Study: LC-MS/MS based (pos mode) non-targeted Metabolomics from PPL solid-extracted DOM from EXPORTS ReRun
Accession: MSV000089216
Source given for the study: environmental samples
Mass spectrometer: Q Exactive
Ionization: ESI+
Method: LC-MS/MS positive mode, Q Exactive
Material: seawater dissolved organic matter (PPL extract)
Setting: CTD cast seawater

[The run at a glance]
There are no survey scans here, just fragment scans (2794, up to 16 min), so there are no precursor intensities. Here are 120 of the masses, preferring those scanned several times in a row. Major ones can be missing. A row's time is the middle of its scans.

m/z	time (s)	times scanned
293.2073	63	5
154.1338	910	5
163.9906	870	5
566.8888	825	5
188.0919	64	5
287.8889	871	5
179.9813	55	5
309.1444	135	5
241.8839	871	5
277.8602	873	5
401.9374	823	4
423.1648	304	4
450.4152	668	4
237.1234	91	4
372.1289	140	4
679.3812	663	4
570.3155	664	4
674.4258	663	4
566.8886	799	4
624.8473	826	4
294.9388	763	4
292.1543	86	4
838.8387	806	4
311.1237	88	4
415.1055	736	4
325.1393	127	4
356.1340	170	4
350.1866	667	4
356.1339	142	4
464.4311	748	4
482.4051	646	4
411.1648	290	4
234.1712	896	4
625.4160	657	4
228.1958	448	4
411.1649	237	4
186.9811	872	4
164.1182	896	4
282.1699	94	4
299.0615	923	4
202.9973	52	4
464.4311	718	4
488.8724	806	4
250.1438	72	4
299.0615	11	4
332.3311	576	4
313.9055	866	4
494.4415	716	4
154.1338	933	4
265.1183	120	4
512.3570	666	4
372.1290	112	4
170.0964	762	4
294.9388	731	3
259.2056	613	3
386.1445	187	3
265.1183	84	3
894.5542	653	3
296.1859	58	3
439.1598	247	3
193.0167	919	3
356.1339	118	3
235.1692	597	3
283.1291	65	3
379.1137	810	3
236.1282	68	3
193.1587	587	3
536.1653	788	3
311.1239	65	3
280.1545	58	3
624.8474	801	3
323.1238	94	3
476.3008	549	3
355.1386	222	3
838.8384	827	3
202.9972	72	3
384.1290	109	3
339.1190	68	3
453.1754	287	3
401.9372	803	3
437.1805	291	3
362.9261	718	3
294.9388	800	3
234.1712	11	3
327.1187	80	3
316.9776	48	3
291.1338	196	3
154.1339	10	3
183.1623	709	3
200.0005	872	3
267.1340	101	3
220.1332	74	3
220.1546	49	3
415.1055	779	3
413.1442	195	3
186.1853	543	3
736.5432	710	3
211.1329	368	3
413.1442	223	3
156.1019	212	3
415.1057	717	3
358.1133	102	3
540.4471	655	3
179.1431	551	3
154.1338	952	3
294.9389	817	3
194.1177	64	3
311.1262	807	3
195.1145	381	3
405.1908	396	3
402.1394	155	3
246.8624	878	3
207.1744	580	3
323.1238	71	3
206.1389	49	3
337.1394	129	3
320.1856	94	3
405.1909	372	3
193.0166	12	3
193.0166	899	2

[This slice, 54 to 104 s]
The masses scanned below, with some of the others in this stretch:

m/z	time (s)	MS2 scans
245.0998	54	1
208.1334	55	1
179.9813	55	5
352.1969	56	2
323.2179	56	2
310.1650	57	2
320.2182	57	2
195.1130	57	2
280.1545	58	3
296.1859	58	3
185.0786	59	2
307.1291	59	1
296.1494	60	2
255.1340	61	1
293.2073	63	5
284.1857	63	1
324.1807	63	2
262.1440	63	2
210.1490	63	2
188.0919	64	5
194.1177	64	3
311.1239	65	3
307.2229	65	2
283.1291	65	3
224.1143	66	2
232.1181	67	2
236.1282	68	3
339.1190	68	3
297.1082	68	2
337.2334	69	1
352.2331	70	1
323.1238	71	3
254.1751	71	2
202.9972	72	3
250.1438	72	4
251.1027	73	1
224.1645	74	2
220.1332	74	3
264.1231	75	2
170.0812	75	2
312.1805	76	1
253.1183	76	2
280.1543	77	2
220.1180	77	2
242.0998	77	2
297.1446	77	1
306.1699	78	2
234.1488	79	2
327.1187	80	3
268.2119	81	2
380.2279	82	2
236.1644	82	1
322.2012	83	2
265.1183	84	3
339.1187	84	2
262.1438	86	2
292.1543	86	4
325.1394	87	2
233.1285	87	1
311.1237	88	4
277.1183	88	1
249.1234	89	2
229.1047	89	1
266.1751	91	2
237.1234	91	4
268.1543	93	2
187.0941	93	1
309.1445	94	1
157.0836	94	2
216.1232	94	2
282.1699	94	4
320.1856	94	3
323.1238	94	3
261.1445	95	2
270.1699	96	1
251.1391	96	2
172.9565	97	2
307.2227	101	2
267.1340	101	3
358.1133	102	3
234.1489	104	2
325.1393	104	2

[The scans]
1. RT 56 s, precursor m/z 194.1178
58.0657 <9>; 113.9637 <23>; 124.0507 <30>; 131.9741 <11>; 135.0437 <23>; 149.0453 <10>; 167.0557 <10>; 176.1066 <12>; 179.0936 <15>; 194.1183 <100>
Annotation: Best ion formula, uncertain: C11H16NO2+.

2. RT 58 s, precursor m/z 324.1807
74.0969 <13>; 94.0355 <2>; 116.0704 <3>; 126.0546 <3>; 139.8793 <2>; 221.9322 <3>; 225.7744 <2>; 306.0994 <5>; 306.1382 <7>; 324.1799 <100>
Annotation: Best ion formula, uncertain: C17H26NO5+. This ion alone may not settle the call.

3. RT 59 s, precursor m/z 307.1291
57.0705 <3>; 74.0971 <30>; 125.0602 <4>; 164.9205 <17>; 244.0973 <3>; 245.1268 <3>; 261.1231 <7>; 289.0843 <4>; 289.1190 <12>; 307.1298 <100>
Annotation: Best ion formula, uncertain: C15H19N2O5+. This scan alone may not settle the call. Estimated probability 0.79.
Annotated peaks: 307.1298 C15H19N2O5+ (precursor); 289.1190 C15H17N2O4+; 244.0973 C14H14NO3+; 125.0602 C7H9O2+; 74.0971 C4H12N+; 57.0705 C4H9+

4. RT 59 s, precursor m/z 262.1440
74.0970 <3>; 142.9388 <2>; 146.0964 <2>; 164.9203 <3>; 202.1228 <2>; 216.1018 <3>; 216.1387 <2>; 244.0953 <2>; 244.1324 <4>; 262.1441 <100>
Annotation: Best ion formula, uncertain: C15H20NO3+. Estimated probability 0.81.
Annotated peaks: 262.1441 C15H20NO3+ (precursor); 216.1387 C14H18NO+; 216.1018 C13H14NO2+; 202.1228 C13H16NO+; 146.0964 C10H12N+; 74.0970 C4H12N+

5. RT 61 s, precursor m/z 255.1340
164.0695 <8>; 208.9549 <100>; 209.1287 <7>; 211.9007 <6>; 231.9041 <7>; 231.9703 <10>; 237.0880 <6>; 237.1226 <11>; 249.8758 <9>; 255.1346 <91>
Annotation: Best ion formula, uncertain: C12H19N2O4+. This scan alone may not settle the call.

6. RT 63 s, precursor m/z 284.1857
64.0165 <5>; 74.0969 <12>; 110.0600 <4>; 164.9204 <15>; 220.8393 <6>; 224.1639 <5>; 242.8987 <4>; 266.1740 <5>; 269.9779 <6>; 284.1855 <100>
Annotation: Ion formula C15H26NO4+; adduct and structure open. This scan alone may not settle the call.

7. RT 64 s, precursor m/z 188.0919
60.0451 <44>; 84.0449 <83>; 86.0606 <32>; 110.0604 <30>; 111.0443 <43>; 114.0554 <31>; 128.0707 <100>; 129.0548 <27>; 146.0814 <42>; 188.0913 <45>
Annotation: Ion formula C8H14NO4+; adduct and structure open. Estimated probability 1.00.
Annotated peaks: 188.0913 C8H14NO4+ (precursor); 146.0814 C6H12NO3+; 129.0548 C6H9O3+; 128.0707 C6H10NO2+; 114.0554 C5H8NO2+; 111.0443 C6H7O2+; 110.0604 C6H8NO+; 86.0606 C4H8NO+; 84.0449 C4H6NO+; 60.0451 C2H6NO+

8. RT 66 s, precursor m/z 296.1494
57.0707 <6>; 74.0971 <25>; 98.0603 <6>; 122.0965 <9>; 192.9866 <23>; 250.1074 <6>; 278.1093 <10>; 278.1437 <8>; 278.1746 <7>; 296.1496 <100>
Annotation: Ion formula C15H22NO5+; adduct and structure open. This ion alone may not settle the call. Estimated probability 0.94.
Annotated peaks: 296.1496 C15H22NO5+ (precursor); 250.1074 C13H16NO4+; 122.0965 C8H12N+; 98.0603 C5H8NO+; 74.0971 C4H12N+; 57.0707 C4H9+

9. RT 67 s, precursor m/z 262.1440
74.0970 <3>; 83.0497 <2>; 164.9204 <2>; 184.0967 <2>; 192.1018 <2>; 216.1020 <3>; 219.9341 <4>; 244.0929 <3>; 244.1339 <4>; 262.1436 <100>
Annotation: Ion formula C15H20NO3+; adduct and structure open. Estimated probability 0.92.
Annotated peaks: 262.1436 C15H20NO3+ (precursor); 244.1339 C15H18NO2+; 216.1020 C13H14NO2+; 192.1018 C11H14NO2+; 184.0967 C9H14NO3+; 83.0497 C5H7O+; 74.0970 C4H12N+
Possible structures for C15H19NO3 [M+H]+ (probability): CC1=C2C3OC(=O)C(C)C3CCC2(C)C=CC1=NO (11%); none of these (89%)

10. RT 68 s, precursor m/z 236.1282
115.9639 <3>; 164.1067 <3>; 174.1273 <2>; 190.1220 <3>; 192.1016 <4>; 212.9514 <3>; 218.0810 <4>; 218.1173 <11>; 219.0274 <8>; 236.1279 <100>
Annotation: Ion formula C13H18NO3+; adduct and structure open.

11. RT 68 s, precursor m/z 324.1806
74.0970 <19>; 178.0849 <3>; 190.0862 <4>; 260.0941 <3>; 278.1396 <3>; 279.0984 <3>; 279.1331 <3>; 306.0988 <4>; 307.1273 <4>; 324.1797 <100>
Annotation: Ion formula C17H26NO5+; adduct and structure open. This ion alone may not settle the call. Estimated probability 0.90.
Annotated peaks: 324.1797 C17H26NO5+ (precursor); 278.1396 C15H20NO4+; 190.0862 C11H12NO2+; 74.0970 C4H12N+

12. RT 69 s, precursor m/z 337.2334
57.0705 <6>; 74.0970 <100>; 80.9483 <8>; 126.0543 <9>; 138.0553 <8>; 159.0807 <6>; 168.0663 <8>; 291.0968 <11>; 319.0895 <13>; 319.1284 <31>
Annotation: By mass alone: 74.0970 C4H12N+. No formula scored well. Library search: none.

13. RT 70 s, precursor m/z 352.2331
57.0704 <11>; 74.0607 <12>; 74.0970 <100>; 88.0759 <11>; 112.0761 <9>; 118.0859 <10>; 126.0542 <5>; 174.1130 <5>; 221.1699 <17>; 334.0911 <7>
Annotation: Best ion formula, uncertain: C16H34NO7+. Estimated probability 0.52.
Annotated peaks: 174.1130 C8H16NO3+; 118.0859 C5H12NO2+; 112.0761 C6H10NO+; 88.0759 C4H10NO+; 74.0970 C4H12N+; 74.0607 C3H8NO+; 57.0704 C4H9+

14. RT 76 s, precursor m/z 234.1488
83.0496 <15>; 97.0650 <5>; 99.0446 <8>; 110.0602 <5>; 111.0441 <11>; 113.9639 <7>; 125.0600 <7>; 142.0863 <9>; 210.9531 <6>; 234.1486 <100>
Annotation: Ion formula C14H20NO2+; adduct and structure open. This scan alone may not settle the call. Estimated probability 0.96.
Annotated peaks: 234.1486 C14H20NO2+ (precursor); 142.0863 C7H12NO2+; 125.0600 C7H9O2+; 111.0441 C6H7O2+; 110.0602 C6H8NO+; 99.0446 C5H7O2+; 97.0650 C6H9O+; 83.0496 C5H7O+

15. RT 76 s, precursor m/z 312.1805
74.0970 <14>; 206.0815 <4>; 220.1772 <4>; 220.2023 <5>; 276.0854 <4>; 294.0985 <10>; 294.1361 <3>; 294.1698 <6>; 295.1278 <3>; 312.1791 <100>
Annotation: Mass differences fit H2O to 294.1698. By mass alone: 74.0970 C4H12N+. No formula scored well. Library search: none.

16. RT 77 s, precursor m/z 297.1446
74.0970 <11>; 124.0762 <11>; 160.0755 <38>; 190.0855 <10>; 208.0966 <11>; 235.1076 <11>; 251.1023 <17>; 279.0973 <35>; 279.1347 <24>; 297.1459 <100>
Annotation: Best ion formula, uncertain: C14H21N2O5+. Estimated probability 0.57.
Annotated peaks: 297.1459 C14H21N2O5+ (precursor); 279.1347 C14H19N2O4+; 235.1076 C12H15N2O3+; 208.0966 C11H14NO3+; 160.0755 C10H10NO+; 124.0762 C7H10NO+; 74.0970 C4H12N+

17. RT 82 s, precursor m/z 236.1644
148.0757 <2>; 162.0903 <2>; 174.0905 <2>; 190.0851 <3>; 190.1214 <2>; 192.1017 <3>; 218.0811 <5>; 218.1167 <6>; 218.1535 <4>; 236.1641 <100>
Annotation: Best ion formula, uncertain: C14H22NO2+. This scan alone may not settle the call.

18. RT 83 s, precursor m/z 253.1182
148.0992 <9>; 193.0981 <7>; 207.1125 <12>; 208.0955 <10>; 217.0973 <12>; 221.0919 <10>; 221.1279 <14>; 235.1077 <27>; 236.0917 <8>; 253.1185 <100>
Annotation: Ion C12H17N2O4+, likely [M+H]+ of C12H16N2O4; structure open. Estimated probability 0.71.
Annotated peaks: 253.1185 C12H17N2O4+ (precursor); 236.0917 C12H14NO4+; 235.1077 C12H15N2O3+; 221.0919 C11H13N2O3+; 217.0973 C12H13N2O2+; 207.1125 C11H15N2O2+; 193.0981 C10H13N2O2+; 148.0992 C9H12N2+•
Possible structures for C12H16N2O4 [M+H]+ (probability): 3-ethyl-2,5-pyrazinedipropanoic acid, CCc1nc(CCC(=O)O)cnc1CCC(=O)O (19%); 4,5-diamino-2,7-di(ethylidene)octa-3,5-dienedioic acid, CC=C(C=C(N)C(N)=CC(=CC)C(=O)O)C(=O)O (4%); none of these (77%)

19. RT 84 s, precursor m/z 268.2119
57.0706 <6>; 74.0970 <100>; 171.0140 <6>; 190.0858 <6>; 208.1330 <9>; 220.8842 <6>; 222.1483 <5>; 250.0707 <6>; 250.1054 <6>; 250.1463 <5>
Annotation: Best ion formula, uncertain: C12H30NO5+. This spectrum alone may not be enough to confirm it. Estimated probability 0.63.
Annotated peaks: 57.0706 C4H9+

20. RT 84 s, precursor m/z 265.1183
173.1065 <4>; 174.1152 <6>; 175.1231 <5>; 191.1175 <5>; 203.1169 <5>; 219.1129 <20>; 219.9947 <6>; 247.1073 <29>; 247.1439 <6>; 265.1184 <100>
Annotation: Ion formula C13H17N2O4+; adduct and structure open.

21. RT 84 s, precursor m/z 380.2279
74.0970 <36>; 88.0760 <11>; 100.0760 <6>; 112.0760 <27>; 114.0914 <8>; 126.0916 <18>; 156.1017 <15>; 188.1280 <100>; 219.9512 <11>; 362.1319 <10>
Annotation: By mass alone: 126.0916 C7H12NO+, 114.0914 C6H12NO+, 112.0760 C6H10NO+, 100.0760 C5H10NO+, 88.0760 C4H10NO+, 74.0970 C4H12N+. No formula scored well. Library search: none.

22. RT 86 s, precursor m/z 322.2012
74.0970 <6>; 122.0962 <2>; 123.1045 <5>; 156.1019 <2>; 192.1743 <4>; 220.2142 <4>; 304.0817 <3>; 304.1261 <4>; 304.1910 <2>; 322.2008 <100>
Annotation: Ion formula C18H28NO4+; adduct and structure open.

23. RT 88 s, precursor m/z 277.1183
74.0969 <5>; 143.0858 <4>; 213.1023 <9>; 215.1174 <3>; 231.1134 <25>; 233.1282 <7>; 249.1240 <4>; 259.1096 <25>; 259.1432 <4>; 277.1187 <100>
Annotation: Ion formula C14H17N2O4+; adduct and structure open. This ion alone may not settle the call. Estimated probability 0.93.
Annotated peaks: 277.1187 C14H17N2O4+ (precursor); 249.1240 C13H17N2O3+; 233.1282 C13H17N2O2+; 231.1134 C13H15N2O2+; 213.1023 C13H13N2O+; 143.0858 C11H11+; 74.0969 C4H12N+

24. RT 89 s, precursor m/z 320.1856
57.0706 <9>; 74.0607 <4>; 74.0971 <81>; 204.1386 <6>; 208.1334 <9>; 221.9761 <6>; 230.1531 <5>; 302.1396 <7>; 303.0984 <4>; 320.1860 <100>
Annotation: Best ion formula, uncertain: C18H26NO4+. Estimated probability 0.68.
Annotated peaks: 320.1860 C18H26NO4+ (precursor); 208.1334 C12H18NO2+; 204.1386 C13H18NO+; 74.0971 C4H12N+; 74.0607 C3H8NO+; 57.0706 C4H9+

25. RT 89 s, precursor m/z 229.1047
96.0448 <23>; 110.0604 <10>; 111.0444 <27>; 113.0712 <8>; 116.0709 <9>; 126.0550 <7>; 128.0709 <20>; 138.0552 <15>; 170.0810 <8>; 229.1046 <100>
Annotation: By mass alone: 113.0712 C5H9N2O+, 110.0604 C6H8NO+, 96.0448 C5H6NO+. No formula scored well. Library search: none.

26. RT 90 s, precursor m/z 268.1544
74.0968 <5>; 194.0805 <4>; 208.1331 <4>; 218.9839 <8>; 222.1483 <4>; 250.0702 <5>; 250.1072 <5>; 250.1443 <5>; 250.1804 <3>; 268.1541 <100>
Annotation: Best ion formula, uncertain: C14H22NO4+.

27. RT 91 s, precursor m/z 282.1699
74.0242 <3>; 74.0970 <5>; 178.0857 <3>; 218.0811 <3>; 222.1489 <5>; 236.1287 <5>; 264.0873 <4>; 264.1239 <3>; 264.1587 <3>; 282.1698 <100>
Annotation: Ion C15H24NO4+, likely [M+H]+ of C15H23NO4; structure open. Estimated probability 0.75.
Annotated peaks: 282.1698 C15H24NO4+ (precursor); 236.1287 C13H18NO3+; 222.1489 C13H20NO2+; 74.0970 C4H12N+; 74.0242 C2H4NO2+

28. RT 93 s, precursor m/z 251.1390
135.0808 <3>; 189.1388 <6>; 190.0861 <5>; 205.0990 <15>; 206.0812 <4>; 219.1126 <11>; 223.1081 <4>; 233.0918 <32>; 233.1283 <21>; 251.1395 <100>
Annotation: Ion formula C13H19N2O3+; adduct and structure open. Estimated probability 0.98.
Annotated peaks: 251.1395 C13H19N2O3+ (precursor); 233.1283 C13H17N2O2+; 223.1081 C11H15N2O3+; 219.1126 C12H15N2O2+; 206.0812 C11H12NO3+; 190.0861 C11H12NO2+; 189.1388 C12H17N2+; 135.0808 C9H11O+

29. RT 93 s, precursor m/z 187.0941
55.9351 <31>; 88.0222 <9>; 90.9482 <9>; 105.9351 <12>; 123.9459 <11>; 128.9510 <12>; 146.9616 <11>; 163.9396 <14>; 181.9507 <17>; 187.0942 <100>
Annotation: Ion formula C7H16NaO4+; adduct and structure open. This ion alone may not settle the call. Much of the strong signal is not assigned to this ion.

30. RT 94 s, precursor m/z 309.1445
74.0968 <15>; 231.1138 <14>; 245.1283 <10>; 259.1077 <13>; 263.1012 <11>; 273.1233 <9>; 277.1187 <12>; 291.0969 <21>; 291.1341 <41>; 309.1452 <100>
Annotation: Ion C15H21N2O5+, likely [M+H]+ of C15H20N2O5; structure open. Estimated probability 0.71.
Annotated peaks: 309.1452 C15H21N2O5+ (precursor); 291.1341 C15H19N2O4+; 277.1187 C14H17N2O4+; 273.1233 C15H17N2O3+; 259.1077 C14H15N2O3+; 245.1283 C14H17N2O2+; 231.1138 C13H15N2O2+; 74.0968 C4H12N+

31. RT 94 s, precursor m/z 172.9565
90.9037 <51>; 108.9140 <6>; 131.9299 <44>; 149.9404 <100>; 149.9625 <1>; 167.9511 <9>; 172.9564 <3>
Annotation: Reads as inorganic or metal-containing ion. Estimated probability 0.80.

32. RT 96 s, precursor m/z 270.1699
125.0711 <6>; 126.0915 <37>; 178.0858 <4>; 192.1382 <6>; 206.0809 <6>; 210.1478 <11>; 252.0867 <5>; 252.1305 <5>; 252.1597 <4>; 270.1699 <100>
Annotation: Best ion formula, uncertain: C14H24NO4+. Estimated probability 0.70.
Annotated peaks: 270.1699 C14H24NO4+ (precursor); 252.1597 C14H22NO3+; 192.1382 C12H18NO+; 126.0915 C7H12NO+

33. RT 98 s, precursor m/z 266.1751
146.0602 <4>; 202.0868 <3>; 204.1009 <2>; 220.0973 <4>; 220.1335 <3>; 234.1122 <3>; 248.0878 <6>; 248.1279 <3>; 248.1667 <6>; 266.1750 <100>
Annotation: Best ion formula, uncertain: C15H24NO3+.

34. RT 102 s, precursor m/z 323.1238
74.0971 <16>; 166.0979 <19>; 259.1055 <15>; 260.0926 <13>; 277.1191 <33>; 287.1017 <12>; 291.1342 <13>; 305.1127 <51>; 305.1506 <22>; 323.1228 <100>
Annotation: Ion formula C15H19N2O6+; adduct and structure open. This scan alone may not settle the call. Estimated probability 0.97.
Annotated peaks: 323.1228 C15H19N2O6+ (precursor); 277.1191 C14H17N2O4+; 260.0926 C14H14NO4+; 259.1055 C11H17NO6+•; 74.0971 C4H12N+

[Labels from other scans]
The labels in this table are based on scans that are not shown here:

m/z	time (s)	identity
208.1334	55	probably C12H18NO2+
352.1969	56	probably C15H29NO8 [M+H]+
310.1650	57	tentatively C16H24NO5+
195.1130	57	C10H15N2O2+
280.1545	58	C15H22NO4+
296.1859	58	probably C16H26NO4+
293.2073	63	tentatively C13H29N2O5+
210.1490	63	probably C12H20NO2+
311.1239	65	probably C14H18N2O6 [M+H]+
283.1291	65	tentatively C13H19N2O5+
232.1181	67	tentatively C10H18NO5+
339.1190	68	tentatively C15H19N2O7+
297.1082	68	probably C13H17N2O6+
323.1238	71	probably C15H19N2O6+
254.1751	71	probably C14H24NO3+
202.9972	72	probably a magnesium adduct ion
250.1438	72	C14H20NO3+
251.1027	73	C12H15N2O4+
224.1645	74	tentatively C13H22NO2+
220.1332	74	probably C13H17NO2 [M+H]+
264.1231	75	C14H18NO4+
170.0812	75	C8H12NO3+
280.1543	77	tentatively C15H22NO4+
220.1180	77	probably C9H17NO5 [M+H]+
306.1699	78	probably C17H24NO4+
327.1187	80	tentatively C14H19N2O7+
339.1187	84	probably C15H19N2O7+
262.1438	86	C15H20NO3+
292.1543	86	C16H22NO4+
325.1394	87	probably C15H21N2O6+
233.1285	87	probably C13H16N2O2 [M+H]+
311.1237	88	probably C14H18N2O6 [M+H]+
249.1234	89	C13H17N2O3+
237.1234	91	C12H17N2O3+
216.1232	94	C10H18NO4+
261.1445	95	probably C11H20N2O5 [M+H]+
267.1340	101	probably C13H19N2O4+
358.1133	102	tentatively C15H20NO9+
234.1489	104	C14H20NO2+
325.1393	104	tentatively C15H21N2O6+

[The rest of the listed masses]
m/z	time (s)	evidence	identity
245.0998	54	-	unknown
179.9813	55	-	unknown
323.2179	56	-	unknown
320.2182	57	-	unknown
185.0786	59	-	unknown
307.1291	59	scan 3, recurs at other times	tentatively C15H19N2O5+ (perhaps background, or a peak's tail)
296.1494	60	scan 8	probably C15H22NO5+
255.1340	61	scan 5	tentatively C12H19N2O4+
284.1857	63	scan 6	probably C15H26NO4+
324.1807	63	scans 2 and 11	tentatively C17H26NO5+
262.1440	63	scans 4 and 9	tentatively C15H20NO3+
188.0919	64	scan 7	C8H14NO4+
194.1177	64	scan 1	tentatively C11H16NO2+
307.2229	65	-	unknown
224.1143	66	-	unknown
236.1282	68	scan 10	probably C13H18NO3+
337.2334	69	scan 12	unknown
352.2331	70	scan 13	tentatively C16H34NO7+
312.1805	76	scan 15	unknown
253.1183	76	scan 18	probably C12H16N2O4 [M+H]+
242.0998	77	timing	probably [M+Na]+ of the molecule that gives 220.1180 (C9H17NO5)
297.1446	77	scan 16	tentatively C14H21N2O5+
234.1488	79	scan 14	probably C14H20NO2+
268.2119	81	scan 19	tentatively C12H30NO5+
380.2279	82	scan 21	unknown
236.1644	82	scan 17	tentatively C14H22NO2+
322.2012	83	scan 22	probably C18H28NO4+
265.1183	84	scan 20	probably C13H17N2O4+
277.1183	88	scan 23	probably C14H17N2O4+
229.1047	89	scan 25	unknown
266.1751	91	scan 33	tentatively C15H24NO3+
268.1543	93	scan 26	tentatively C14H22NO4+
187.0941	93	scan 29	probably C7H16NaO4+ (the spectrum may be mixed)
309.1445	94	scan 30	probably C15H20N2O5 [M+H]+
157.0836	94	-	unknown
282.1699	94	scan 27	probably C15H23NO4 [M+H]+
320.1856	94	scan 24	tentatively C18H26NO4+
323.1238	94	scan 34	probably C15H19N2O6+
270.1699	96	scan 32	tentatively C14H24NO4+
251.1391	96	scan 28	C13H19N2O3+
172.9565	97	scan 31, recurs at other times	probably an inorganic or metal-containing ion (perhaps background, or a peak's tail)
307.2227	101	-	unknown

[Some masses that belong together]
- At 77 s, 2 masses probably come from one molecule, C9H17NO5: 220.1180 [M+H]+ and 242.0998 [M+Na]+.